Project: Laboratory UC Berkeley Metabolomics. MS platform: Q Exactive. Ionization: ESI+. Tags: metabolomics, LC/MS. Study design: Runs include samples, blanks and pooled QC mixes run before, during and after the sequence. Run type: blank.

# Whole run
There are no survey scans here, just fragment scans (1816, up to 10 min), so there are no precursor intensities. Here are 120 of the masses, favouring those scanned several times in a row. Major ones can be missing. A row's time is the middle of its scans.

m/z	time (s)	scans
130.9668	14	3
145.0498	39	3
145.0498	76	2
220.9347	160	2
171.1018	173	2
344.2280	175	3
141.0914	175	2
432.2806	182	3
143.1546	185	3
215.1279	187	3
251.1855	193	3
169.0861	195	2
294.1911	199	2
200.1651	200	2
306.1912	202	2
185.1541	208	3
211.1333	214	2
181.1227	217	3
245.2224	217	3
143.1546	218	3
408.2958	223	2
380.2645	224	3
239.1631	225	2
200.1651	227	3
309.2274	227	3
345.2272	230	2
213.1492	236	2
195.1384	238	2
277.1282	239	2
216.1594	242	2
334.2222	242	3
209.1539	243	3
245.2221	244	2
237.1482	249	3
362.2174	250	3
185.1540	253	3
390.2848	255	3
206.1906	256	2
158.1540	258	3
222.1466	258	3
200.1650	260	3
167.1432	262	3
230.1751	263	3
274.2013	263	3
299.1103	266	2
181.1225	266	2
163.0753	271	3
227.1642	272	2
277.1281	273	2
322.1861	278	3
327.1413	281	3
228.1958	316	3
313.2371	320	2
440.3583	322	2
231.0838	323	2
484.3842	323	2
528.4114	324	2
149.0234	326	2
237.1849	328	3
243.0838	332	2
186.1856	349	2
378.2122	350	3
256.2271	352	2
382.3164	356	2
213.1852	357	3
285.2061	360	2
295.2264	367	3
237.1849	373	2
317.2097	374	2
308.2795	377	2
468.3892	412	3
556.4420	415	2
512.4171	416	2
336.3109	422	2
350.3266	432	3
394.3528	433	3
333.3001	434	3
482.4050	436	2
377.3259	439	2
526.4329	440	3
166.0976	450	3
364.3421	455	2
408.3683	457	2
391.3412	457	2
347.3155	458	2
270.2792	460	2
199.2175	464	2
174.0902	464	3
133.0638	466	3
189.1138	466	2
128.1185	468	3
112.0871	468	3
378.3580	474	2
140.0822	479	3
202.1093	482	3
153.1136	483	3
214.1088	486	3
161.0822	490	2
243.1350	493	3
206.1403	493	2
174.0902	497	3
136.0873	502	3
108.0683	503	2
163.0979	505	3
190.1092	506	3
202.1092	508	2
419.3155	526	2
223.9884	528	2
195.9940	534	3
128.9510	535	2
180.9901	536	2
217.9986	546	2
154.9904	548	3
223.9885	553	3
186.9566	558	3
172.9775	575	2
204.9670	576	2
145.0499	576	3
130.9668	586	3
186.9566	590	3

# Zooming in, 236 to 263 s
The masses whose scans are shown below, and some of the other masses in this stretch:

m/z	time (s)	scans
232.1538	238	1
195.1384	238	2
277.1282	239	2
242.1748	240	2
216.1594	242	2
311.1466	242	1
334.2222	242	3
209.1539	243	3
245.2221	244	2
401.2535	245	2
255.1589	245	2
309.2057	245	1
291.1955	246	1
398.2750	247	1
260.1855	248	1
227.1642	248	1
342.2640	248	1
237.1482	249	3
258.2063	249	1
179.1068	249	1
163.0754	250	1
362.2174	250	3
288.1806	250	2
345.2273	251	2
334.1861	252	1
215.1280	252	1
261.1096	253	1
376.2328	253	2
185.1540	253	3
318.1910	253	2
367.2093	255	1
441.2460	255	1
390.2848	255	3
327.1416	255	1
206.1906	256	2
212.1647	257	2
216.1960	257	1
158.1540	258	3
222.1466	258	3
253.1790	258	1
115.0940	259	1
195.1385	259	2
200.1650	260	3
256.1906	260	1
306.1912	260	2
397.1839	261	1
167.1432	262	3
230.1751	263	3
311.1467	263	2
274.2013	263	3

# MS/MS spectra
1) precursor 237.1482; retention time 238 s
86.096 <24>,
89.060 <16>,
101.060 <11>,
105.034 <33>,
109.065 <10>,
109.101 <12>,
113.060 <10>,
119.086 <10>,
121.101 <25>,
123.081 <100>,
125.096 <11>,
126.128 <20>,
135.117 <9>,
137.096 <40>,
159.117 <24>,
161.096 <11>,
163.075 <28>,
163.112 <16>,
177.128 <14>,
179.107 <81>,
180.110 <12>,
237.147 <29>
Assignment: Losses from the precursor: C2H4O2 to 177.128. By mass alone: 163.112 C11H15O+, 159.117 C12H15+, 137.096 C9H13O+, 135.117 C10H15+, 126.128 C8H16N+, 125.096 C8H13O+, 123.081 C8H11O+, 121.101 C9H13+, 119.086 C9H11+, 113.060 C6H9O2+, 109.101 C8H13+, 109.065 C7H9O+, 101.060 C5H9O2+, 89.060 C4H9O2+, 86.096 C5H12N+.

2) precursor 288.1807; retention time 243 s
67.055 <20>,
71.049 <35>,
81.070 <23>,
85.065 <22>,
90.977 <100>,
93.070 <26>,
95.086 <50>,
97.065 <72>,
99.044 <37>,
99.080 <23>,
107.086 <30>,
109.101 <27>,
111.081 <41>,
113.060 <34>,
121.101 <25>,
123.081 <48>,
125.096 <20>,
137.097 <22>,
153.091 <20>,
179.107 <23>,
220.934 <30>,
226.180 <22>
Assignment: Best ion formula, uncertain: C14H26NO5+. Estimated probability 0.61.
Peak formulas, by exact mass: 67.055 = C5H7+ | 71.049 = C4H7O+ | 81.070 = C6H9+ | 85.065 = C5H9O+ | 93.070 = C7H9+ | 95.086 = C7H11+ | 97.065 = C6H9O+ | 99.044 = C5H7O2+ | 99.080 = C6H11O+ | 107.086 = C8H11+ | 109.101 = C8H13+ | 111.081 = C7H11O+ | 113.060 = C6H9O2+ | 121.101 = C9H13+ | 123.081 = C8H11O+ | 125.096 = C8H13O+ | 137.097 = C9H13O+ | 153.091 = C9H13O2+ | 179.107 = C11H15O2+ | 226.180 = C13H24NO2+

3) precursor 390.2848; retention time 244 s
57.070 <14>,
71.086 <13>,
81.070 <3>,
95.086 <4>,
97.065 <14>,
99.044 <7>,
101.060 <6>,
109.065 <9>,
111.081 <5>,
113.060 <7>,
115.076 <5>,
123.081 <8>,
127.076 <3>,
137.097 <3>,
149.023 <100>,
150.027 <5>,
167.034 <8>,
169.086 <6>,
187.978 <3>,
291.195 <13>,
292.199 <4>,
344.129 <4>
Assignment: By mass alone: 123.081 C8H11O+, 113.060 C6H9O2+, 109.065 C7H9O+, 101.060 C5H9O2+, 99.044 C5H7O2+, 97.065 C6H9O+, 71.086 C5H11+, 57.070 C4H9+.

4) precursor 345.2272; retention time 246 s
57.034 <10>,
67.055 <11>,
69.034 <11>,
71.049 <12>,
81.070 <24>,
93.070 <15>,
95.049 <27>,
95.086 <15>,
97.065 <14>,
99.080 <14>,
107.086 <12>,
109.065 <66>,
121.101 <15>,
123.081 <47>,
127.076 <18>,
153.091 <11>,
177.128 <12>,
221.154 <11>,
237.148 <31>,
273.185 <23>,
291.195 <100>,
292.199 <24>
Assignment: C18H33O6+; most likely C18H32O6 as [M+H]+. No structure assigned. Estimated probability 0.96.
Peak formulas, by exact mass: 57.034 = C3H5O+ | 67.055 = C5H7+ | 69.034 = C4H5O+ | 71.049 = C4H7O+ | 81.070 = C6H9+ | 93.070 = C7H9+ | 95.049 = C6H7O+ | 95.086 = C7H11+ | 97.065 = C6H9O+ | 99.080 = C6H11O+ | 107.086 = C8H11+ | 109.065 = C7H9O+ | 121.101 = C9H13+ | 123.081 = C8H11O+ | 127.076 = C7H11O2+ | 153.091 = C9H13O2+ | 177.128 = C12H17O+ | 273.185 = C18H25O2+ | 291.195 = C18H27O3+
Structure candidates for C18H32O6 [M+H]+, most likely first: delta14-9-PhytoF, CCC(O)C=CC(O)C1CC(O)C(CCCCCCCC(=O)O)O1 (0.08) | FA 18:2+4O, CCC(O)C1CC(O)C(C=CC(O)CCCCCCCC(=O)O)O1 (0.05) | delta14-10-PhytoF, CCC(O)C=CC1OC(C(O)CCCCCCCC(=O)O)CC1O (0.04) | not listed (0.83)

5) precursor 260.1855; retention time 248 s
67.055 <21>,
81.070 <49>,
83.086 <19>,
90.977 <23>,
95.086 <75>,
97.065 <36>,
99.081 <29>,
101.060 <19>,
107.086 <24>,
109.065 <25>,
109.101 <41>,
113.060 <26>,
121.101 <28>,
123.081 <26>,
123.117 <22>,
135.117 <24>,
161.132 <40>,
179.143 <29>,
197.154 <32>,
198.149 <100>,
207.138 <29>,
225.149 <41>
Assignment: Composition C13H26NO4+; not identified further. Estimated probability 0.98.
Peak formulas, by exact mass: 67.055 = C5H7+ | 81.070 = C6H9+ | 83.086 = C6H11+ | 95.086 = C7H11+ | 97.065 = C6H9O+ | 99.081 = C6H11O+ | 101.060 = C5H9O2+ | 107.086 = C8H11+ | 109.065 = C7H9O+ | 109.101 = C8H13+ | 113.060 = C6H9O2+ | 121.101 = C9H13+ | 123.081 = C8H11O+ | 123.117 = C9H15+ | 135.117 = C10H15+ | 161.132 = C12H17+ | 179.143 = C12H19O+ | 197.154 = C12H21O2+ | 198.149 = C11H20NO2+ | 207.138 = C13H19O2+ | 225.149 = C13H21O3+

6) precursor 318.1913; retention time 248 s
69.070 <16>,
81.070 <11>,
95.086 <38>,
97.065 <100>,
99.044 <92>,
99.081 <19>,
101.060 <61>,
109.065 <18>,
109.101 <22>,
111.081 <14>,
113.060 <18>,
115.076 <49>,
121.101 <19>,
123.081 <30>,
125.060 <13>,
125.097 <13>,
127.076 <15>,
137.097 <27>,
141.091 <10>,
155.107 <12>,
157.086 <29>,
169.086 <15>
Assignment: C15H28NO6+; most likely C15H24O6 as [M+NH4]+. No structure assigned. Estimated probability 0.86.
Peak formulas, by exact mass: 69.070 = C5H9+ | 81.070 = C6H9+ | 95.086 = C7H11+ | 97.065 = C6H9O+ | 99.044 = C5H7O2+ | 99.081 = C6H11O+ | 101.060 = C5H9O2+ | 109.065 = C7H9O+ | 109.101 = C8H13+ | 111.081 = C7H11O+ | 113.060 = C6H9O2+ | 115.076 = C6H11O2+ | 121.101 = C9H13+ | 123.081 = C8H11O+ | 125.060 = C7H9O2+ | 125.097 = C8H13O+ | 127.076 = C7H11O2+ | 137.097 = C9H13O+ | 141.091 = C8H13O2+ | 155.107 = C9H15O2+ | 157.086 = C8H13O3+ | 169.086 = C9H13O3+
Structure candidates for C15H24O6 [M+NH4]+, most likely first: CC=COC1C(C2COC(C)(C)O2)OC2OC(C)(C)OC21 (0.11) | not listed (0.89)

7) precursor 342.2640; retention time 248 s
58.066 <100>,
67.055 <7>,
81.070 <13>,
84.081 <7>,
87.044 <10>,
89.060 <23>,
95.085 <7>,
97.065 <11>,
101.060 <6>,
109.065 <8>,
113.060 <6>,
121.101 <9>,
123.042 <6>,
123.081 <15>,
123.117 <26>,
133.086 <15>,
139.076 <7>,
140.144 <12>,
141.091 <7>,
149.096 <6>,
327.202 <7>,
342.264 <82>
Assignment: Best ion formula, uncertain: C19H36NO4+. Estimated probability 0.88.
Peak formulas, by exact mass: 58.066 = C3H8N+ | 67.055 = C5H7+ | 81.070 = C6H9+ | 84.081 = C5H10N+ | 87.044 = C4H7O2+ | 95.085 = C7H11+ | 97.065 = C6H9O+ | 101.060 = C5H9O2+ | 109.065 = C7H9O+ | 113.060 = C6H9O2+ | 121.101 = C9H13+ | 123.081 = C8H11O+ | 123.117 = C9H15+ | 139.076 = C8H11O2+ | 140.144 = C9H18N+ | 141.091 = C8H13O2+ | 149.096 = C10H13O+ | 342.264 = precursor

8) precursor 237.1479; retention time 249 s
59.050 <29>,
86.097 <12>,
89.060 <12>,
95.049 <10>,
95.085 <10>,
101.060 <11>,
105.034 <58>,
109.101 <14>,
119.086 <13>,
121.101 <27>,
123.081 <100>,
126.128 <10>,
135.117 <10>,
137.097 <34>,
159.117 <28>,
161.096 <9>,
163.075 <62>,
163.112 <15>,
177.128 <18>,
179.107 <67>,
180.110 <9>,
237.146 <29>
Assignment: Losses from the precursor: C2H4O2 to 177.128. By mass alone: 163.112 C11H15O+, 161.096 C11H13O+, 159.117 C12H15+, 137.097 C9H13O+, 135.117 C10H15+, 126.128 C8H16N+, 123.081 C8H11O+, 121.101 C9H13+, 119.086 C9H11+, 109.101 C8H13+, 101.060 C5H9O2+, 95.085 C7H11+, 95.049 C6H7O+, 89.060 C4H9O2+, 86.097 C5H12N+, 59.050 C3H7O+.

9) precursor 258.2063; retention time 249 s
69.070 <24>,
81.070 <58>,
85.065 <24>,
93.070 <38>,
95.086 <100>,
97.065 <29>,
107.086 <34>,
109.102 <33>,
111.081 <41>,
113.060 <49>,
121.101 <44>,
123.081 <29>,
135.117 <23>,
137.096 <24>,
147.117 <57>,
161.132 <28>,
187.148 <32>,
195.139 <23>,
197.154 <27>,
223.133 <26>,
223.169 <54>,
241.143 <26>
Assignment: C14H28NO3+; most likely C14H24O3 as [M+NH4]+. No structure assigned. Estimated probability 0.92.
Peak formulas, by exact mass: 69.070 = C5H9+ | 81.070 = C6H9+ | 85.065 = C5H9O+ | 93.070 = C7H9+ | 95.086 = C7H11+ | 97.065 = C6H9O+ | 107.086 = C8H11+ | 109.102 = C8H13+ | 111.081 = C7H11O+ | 113.060 = C6H9O2+ | 121.101 = C9H13+ | 123.081 = C8H11O+ | 135.117 = C10H15+ | 137.096 = C9H13O+ | 147.117 = C11H15+ | 161.132 = C12H17+ | 187.148 = C14H19+ | 195.139 = C12H19O2+ | 197.154 = C12H21O2+ | 223.169 = C14H23O2+

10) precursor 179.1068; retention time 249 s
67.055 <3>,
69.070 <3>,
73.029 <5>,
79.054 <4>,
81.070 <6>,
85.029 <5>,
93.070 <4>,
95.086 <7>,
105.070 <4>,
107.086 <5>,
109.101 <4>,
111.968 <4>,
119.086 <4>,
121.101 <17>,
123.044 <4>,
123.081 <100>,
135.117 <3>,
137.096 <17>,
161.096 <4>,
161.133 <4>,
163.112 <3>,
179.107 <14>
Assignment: Composition C11H15O2+; not identified further. Estimated probability 1.00.
Peak formulas, by exact mass: 73.029 = C3H5O2+ | 81.070 = C6H9+ | 85.029 = C4H5O2+ | 93.070 = C7H9+ | 95.086 = C7H11+ | 107.086 = C8H11+ | 121.101 = C9H13+ | 123.081 = C8H11O+ | 137.096 = C9H13O+ | 161.096 = C11H13O+ | 179.107 = precursor

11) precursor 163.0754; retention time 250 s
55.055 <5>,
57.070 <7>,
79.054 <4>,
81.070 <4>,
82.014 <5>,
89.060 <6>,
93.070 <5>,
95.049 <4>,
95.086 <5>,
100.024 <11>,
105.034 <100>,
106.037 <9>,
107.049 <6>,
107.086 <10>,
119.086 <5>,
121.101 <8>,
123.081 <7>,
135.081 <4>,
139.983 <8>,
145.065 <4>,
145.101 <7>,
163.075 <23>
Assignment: Composition C10H11O2+; not identified further. Estimated probability 1.00.
Peak formulas, by exact mass: 55.055 = C4H7+ | 81.070 = C6H9+ | 93.070 = C7H9+ | 95.049 = C6H7O+ | 105.034 = C7H5O+ | 107.049 = C7H7O+ | 107.086 = C8H11+ | 119.086 = C9H11+ | 135.081 = C9H11O+ | 163.075 = precursor

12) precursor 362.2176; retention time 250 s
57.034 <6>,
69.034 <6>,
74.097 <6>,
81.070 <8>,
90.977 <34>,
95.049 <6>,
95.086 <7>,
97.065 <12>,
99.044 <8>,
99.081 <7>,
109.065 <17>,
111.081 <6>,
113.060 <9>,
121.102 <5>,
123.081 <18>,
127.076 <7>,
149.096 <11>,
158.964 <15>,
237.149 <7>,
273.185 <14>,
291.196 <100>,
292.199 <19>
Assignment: Best ion formula, uncertain: C17H32NO7+. This scan alone may not settle the call. Much of the strong signal is not assigned to this ion.

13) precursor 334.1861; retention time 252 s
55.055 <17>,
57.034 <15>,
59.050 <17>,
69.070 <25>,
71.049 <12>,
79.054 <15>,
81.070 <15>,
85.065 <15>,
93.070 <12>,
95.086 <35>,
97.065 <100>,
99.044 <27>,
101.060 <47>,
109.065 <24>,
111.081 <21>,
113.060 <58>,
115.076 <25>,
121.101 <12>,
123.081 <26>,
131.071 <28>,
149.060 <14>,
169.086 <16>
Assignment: Composition C15H28NO7+; not identified further. Estimated probability 0.98.
Peak formulas, by exact mass: 55.055 = C4H7+ | 57.034 = C3H5O+ | 59.050 = C3H7O+ | 69.070 = C5H9+ | 71.049 = C4H7O+ | 79.054 = C6H7+ | 81.070 = C6H9+ | 85.065 = C5H9O+ | 93.070 = C7H9+ | 95.086 = C7H11+ | 97.065 = C6H9O+ | 99.044 = C5H7O2+ | 101.060 = C5H9O2+ | 109.065 = C7H9O+ | 111.081 = C7H11O+ | 113.060 = C6H9O2+ | 115.076 = C6H11O2+ | 121.101 = C9H13+ | 123.081 = C8H11O+ | 131.071 = C6H11O3+ | 149.060 = C9H9O2+ | 169.086 = C9H13O3+

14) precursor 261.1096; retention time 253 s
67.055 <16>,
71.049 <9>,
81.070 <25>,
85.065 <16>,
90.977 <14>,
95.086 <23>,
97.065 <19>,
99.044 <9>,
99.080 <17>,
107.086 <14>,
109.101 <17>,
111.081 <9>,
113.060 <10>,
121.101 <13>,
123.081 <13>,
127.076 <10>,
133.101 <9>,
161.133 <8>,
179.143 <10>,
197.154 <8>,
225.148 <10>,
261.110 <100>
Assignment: By mass alone: 161.133 C12H17+, 133.101 C10H13+, 127.076 C7H11O2+, 123.081 C8H11O+, 121.101 C9H13+, 113.060 C6H9O2+, 111.081 C7H11O+, 109.101 C8H13+, 107.086 C8H11+, 99.080 C6H11O+, 99.044 C5H7O2+, 97.065 C6H9O+, 95.086 C7H11+, 85.065 C5H9O+, 81.070 C6H9+, 71.049 C4H7O+, 67.055 C5H7+.

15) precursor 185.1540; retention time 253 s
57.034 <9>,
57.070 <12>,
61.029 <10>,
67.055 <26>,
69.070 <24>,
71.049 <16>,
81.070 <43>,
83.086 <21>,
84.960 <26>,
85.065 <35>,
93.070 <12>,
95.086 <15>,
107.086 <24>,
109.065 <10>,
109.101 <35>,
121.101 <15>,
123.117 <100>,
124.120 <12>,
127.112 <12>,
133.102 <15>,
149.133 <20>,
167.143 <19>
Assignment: C11H21O2+; most likely C11H20O2 as [M+H]+. No structure assigned. Estimated probability 0.94.
Peak formulas, by exact mass: 57.034 = C3H5O+ | 57.070 = C4H9+ | 61.029 = C2H5O2+ | 67.055 = C5H7+ | 69.070 = C5H9+ | 71.049 = C4H7O+ | 81.070 = C6H9+ | 83.086 = C6H11+ | 85.065 = C5H9O+ | 93.070 = C7H9+ | 95.086 = C7H11+ | 107.086 = C8H11+ | 109.101 = C8H13+ | 121.101 = C9H13+ | 123.117 = C9H15+ | 127.112 = C8H15O+ | 133.102 = C10H13+ | 149.133 = C11H17+ | 167.143 = C11H19O+
Structure candidates for C11H20O2 [M+H]+, most likely first: undecane-2,9-dione, CCC(=O)CCCCCCC(C)=O (0.10) | CCC(=O)C1(C)CC(O)CC1(C)C (0.04) | not listed (0.86)

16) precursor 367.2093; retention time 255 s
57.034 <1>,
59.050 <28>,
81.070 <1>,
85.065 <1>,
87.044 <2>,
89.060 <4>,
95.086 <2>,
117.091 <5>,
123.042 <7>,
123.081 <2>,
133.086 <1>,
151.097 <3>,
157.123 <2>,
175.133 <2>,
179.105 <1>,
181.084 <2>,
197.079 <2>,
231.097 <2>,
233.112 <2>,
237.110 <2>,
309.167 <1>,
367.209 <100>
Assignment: Appears at about the same time as scan 4, and together they fit one molecule, C18H32O6, as [M+H]+ there and [M+Na]+ here. So this ion is probably C18H32NaO6+.
Peak formulas, by exact mass: 57.034 = C3H5O+ | 59.050 = C3H7O+ | 81.070 = C6H9+ | 85.065 = C5H9O+ | 87.044 = C4H7O2+ | 89.060 = C4H9O2+ | 95.086 = C7H11+ | 117.091 = C6H13O2+ | 123.042 = C5H8NaO2+ | 123.081 = C8H11O+ | 133.086 = C6H13O3+ | 151.097 = C6H15O4+ | 157.123 = C9H17O2+ | 175.133 = C9H19O3+ | 179.105 = C9H16NaO2+ | 181.084 = C8H14NaO3+ | 197.079 = C8H14NaO4+ | 237.110 = C11H18NaO4+ | 309.167 = C15H26NaO5+ | 367.209 = precursor

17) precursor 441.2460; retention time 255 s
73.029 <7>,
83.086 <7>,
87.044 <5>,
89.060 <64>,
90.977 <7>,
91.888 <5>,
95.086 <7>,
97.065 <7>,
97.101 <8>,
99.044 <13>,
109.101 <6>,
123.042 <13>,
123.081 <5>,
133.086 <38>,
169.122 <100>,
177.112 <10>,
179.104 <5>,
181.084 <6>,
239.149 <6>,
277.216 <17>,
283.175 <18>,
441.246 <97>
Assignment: Tentative formulas, best first: C21H38NaO8+, score 0.21. By mass alone: 169.122 C10H17O2+, 133.086 C6H13O3+, 123.081 C8H11O+, 109.101 C8H13+, 99.044 C5H7O2+, 97.101 C7H13+, 97.065 C6H9O+, 95.086 C7H11+, 89.060 C4H9O2+, 83.086 C6H11+, 73.029 C3H5O2+.

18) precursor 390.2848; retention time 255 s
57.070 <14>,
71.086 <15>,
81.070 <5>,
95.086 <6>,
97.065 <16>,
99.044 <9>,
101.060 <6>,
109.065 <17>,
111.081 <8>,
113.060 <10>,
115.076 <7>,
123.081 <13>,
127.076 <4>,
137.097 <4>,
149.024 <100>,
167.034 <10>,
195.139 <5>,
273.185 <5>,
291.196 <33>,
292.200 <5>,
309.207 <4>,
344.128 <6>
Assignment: Best ion formula, uncertain: C20H40NO6+. The call may need more than this one scan. Estimated probability 0.66.
Peak formulas, by exact mass: 57.070 = C4H9+ | 71.086 = C5H11+ | 81.070 = C6H9+ | 95.086 = C7H11+ | 97.065 = C6H9O+ | 99.044 = C5H7O2+ | 101.060 = C5H9O2+ | 109.065 = C7H9O+ | 111.081 = C7H11O+ | 113.060 = C6H9O2+ | 115.076 = C6H11O2+ | 123.081 = C8H11O+ | 127.076 = C7H11O2+ | 137.097 = C9H13O+ | 149.024 = C8H5O3+ | 167.034 = C8H7O4+ | 195.139 = C12H19O2+ | 273.185 = C18H25O2+ | 291.196 = C18H27O3+ | 309.207 = C18H29O4+

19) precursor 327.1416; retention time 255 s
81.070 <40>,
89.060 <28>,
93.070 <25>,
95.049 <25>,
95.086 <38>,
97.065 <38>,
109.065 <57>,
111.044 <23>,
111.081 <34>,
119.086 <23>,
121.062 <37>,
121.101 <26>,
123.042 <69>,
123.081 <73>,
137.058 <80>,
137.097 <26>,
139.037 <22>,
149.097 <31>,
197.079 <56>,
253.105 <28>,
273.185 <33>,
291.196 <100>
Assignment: Best ion formula, uncertain: C14H24NaO7+. The call may need more than this one scan. Estimated probability 0.71.
Peak formulas, by exact mass: 81.070 = C6H9+ | 89.060 = C4H9O2+ | 93.070 = C7H9+ | 95.049 = C6H7O+ | 95.086 = C7H11+ | 97.065 = C6H9O+ | 109.065 = C7H9O+ | 111.044 = C6H7O2+ | 111.081 = C7H11O+ | 119.086 = C9H11+ | 121.062 = C6H10NaO+ | 121.101 = C9H13+ | 123.042 = C5H8NaO2+ | 123.081 = C8H11O+ | 137.058 = C6H10NaO2+ | 137.097 = C9H13O+ | 139.037 = C5H8NaO3+ | 149.097 = C10H13O+ | 197.079 = C8H14NaO4+ | 253.105 = C11H18NaO5+

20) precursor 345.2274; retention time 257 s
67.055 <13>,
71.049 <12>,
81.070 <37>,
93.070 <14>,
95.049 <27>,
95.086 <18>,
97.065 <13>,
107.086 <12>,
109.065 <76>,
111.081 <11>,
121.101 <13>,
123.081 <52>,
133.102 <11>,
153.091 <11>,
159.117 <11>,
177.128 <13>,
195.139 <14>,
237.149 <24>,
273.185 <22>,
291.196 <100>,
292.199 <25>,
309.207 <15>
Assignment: C18H33O6+; most likely C18H32O6 as [M+H]+. No structure assigned. Estimated probability 0.95.
Peak formulas, by exact mass: 67.055 = C5H7+ | 71.049 = C4H7O+ | 81.070 = C6H9+ | 93.070 = C7H9+ | 95.049 = C6H7O+ | 95.086 = C7H11+ | 97.065 = C6H9O+ | 107.086 = C8H11+ | 109.065 = C7H9O+ | 111.081 = C7H11O+ | 121.101 = C9H13+ | 123.081 = C8H11O+ | 133.102 = C10H13+ | 153.091 = C9H13O2+ | 159.117 = C12H15+ | 177.128 = C12H17O+ | 195.139 = C12H19O2+ | 273.185 = C18H25O2+ | 291.196 = C18H27O3+ | 309.207 = C18H29O4+
Structure candidates for C18H32O6 [M+H]+, most likely first: delta14-9-PhytoF, CCC(O)C=CC(O)C1CC(O)C(CCCCCCCC(=O)O)O1 (0.08) | FA 18:2+4O, CCC(O)C1CC(O)C(C=CC(O)CCCCCCCC(=O)O)O1 (0.05) | delta14-10-PhytoF, CCC(O)C=CC1OC(C(O)CCCCCCCC(=O)O)CC1O (0.04) | not listed (0.83)

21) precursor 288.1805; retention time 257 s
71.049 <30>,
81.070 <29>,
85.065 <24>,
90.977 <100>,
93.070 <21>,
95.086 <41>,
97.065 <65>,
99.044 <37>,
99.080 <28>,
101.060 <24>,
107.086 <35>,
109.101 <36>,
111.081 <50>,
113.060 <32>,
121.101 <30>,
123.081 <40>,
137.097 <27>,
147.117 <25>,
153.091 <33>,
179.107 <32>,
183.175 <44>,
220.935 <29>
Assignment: Best ion formula, uncertain: C14H26NO5+. Estimated probability 0.59.
Peak formulas, by exact mass: 71.049 = C4H7O+ | 81.070 = C6H9+ | 85.065 = C5H9O+ | 93.070 = C7H9+ | 95.086 = C7H11+ | 97.065 = C6H9O+ | 99.044 = C5H7O2+ | 99.080 = C6H11O+ | 101.060 = C5H9O2+ | 107.086 = C8H11+ | 109.101 = C8H13+ | 111.081 = C7H11O+ | 113.060 = C6H9O2+ | 121.101 = C9H13+ | 123.081 = C8H11O+ | 137.097 = C9H13O+ | 147.117 = C11H15+ | 153.091 = C9H13O2+ | 179.107 = C11H15O2+ | 183.175 = C12H23O+

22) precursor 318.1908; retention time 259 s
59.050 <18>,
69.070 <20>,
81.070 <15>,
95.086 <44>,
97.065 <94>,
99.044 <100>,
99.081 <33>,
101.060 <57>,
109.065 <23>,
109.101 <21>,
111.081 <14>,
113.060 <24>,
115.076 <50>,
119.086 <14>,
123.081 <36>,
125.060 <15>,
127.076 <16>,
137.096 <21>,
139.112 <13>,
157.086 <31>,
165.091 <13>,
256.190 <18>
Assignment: C15H28NO6+; most likely C15H24O6 as [M+NH4]+. No structure assigned. Estimated probability 0.86.
Peak formulas, by exact mass: 59.050 = C3H7O+ | 69.070 = C5H9+ | 81.070 = C6H9+ | 95.086 = C7H11+ | 97.065 = C6H9O+ | 99.044 = C5H7O2+ | 99.081 = C6H11O+ | 101.060 = C5H9O2+ | 109.065 = C7H9O+ | 109.101 = C8H13+ | 111.081 = C7H11O+ | 113.060 = C6H9O2+ | 115.076 = C6H11O2+ | 119.086 = C9H11+ | 123.081 = C8H11O+ | 125.060 = C7H9O2+ | 127.076 = C7H11O2+ | 137.096 = C9H13O+ | 139.112 = C9H15O+ | 157.086 = C8H13O3+ | 165.091 = C10H13O2+ | 256.190 = C14H26NO3+
Structure candidates for C15H24O6 [M+NH4]+, most likely first: CC=COC1C(C2COC(C)(C)O2)OC2OC(C)(C)OC21 (0.11) | not listed (0.89)

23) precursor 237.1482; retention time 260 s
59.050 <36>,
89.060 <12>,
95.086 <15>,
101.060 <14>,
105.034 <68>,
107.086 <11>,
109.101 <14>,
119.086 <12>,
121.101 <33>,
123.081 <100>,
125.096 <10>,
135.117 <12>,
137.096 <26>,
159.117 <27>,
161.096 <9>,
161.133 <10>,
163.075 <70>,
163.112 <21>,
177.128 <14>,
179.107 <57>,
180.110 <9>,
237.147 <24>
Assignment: Composition C14H21O3+; not identified further. This scan alone may not settle the call. Estimated probability 0.93.
Peak formulas, by exact mass: 59.050 = C3H7O+ | 95.086 = C7H11+ | 101.060 = C5H9O2+ | 105.034 = C7H5O+ | 107.086 = C8H11+ | 109.101 = C8H13+ | 119.086 = C9H11+ | 121.101 = C9H13+ | 123.081 = C8H11O+ | 125.096 = C8H13O+ | 135.117 = C10H15+ | 137.096 = C9H13O+ | 159.117 = C12H15+ | 161.096 = C11H13O+ | 161.133 = C12H17+ | 163.075 = C10H11O2+ | 163.112 = C11H15O+ | 177.128 = C12H17O+ | 179.107 = C11H15O2+ | 237.147 = precursor

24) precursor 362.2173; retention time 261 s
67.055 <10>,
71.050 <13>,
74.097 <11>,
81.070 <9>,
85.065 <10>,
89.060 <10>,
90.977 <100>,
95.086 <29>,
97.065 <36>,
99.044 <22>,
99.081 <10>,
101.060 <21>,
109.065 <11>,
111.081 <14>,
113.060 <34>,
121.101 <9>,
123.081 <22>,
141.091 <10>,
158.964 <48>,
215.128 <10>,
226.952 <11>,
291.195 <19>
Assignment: C17H32NO7+; most likely C17H28O7 as [M+NH4]+. No structure assigned. Estimated probability 0.73.
Peak formulas, by exact mass: 67.055 = C5H7+ | 71.050 = C4H7O+ | 81.070 = C6H9+ | 85.065 = C5H9O+ | 89.060 = C4H9O2+ | 95.086 = C7H11+ | 97.065 = C6H9O+ | 99.044 = C5H7O2+ | 99.081 = C6H11O+ | 101.060 = C5H9O2+ | 109.065 = C7H9O+ | 111.081 = C7H11O+ | 113.060 = C6H9O2+ | 121.101 = C9H13+ | 123.081 = C8H11O+ | 141.091 = C8H13O2+ | 215.128 = C11H19O4+

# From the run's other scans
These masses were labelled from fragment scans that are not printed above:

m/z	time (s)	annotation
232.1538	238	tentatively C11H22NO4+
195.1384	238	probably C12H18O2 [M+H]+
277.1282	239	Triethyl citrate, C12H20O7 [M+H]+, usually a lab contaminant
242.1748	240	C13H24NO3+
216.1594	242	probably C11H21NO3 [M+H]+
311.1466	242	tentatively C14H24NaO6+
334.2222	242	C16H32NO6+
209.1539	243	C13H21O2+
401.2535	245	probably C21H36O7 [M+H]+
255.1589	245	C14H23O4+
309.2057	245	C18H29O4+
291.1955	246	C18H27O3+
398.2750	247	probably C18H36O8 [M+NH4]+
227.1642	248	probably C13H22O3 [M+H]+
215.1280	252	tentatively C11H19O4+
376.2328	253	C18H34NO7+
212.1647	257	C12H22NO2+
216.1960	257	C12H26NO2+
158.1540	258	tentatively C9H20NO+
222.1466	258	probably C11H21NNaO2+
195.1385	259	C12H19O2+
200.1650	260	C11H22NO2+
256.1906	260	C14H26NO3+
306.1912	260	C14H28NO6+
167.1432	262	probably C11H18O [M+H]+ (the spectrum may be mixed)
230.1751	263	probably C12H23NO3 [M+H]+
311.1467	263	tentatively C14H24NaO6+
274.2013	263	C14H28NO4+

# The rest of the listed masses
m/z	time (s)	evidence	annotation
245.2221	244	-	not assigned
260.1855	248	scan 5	C13H26NO4+
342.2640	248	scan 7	tentatively C19H36NO4+
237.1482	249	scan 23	probably C14H21O3+
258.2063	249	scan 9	probably C14H24O3 [M+NH4]+
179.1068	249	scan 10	C11H15O2+
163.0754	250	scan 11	C10H11O2+
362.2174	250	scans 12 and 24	probably C17H28O7 [M+NH4]+
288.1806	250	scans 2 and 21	tentatively C14H26NO5+
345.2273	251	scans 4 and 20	probably C18H32O6 [M+H]+
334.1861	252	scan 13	C15H28NO7+
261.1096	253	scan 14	not assigned
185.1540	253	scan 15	probably C11H20O2 [M+H]+
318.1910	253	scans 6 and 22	probably C15H24O6 [M+NH4]+
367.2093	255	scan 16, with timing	probably [M+Na]+ of the molecule that gives 345.2273 (C18H32O6)
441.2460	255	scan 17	not assigned
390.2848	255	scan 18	tentatively C20H40NO6+
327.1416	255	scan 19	tentatively C14H24NaO7+
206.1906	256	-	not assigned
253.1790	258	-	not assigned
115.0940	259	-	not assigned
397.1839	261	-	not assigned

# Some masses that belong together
- At 251 s, 2 masses probably come from one molecule, C18H32O6: 345.2273 [M+H]+ and 367.2093 [M+Na]+.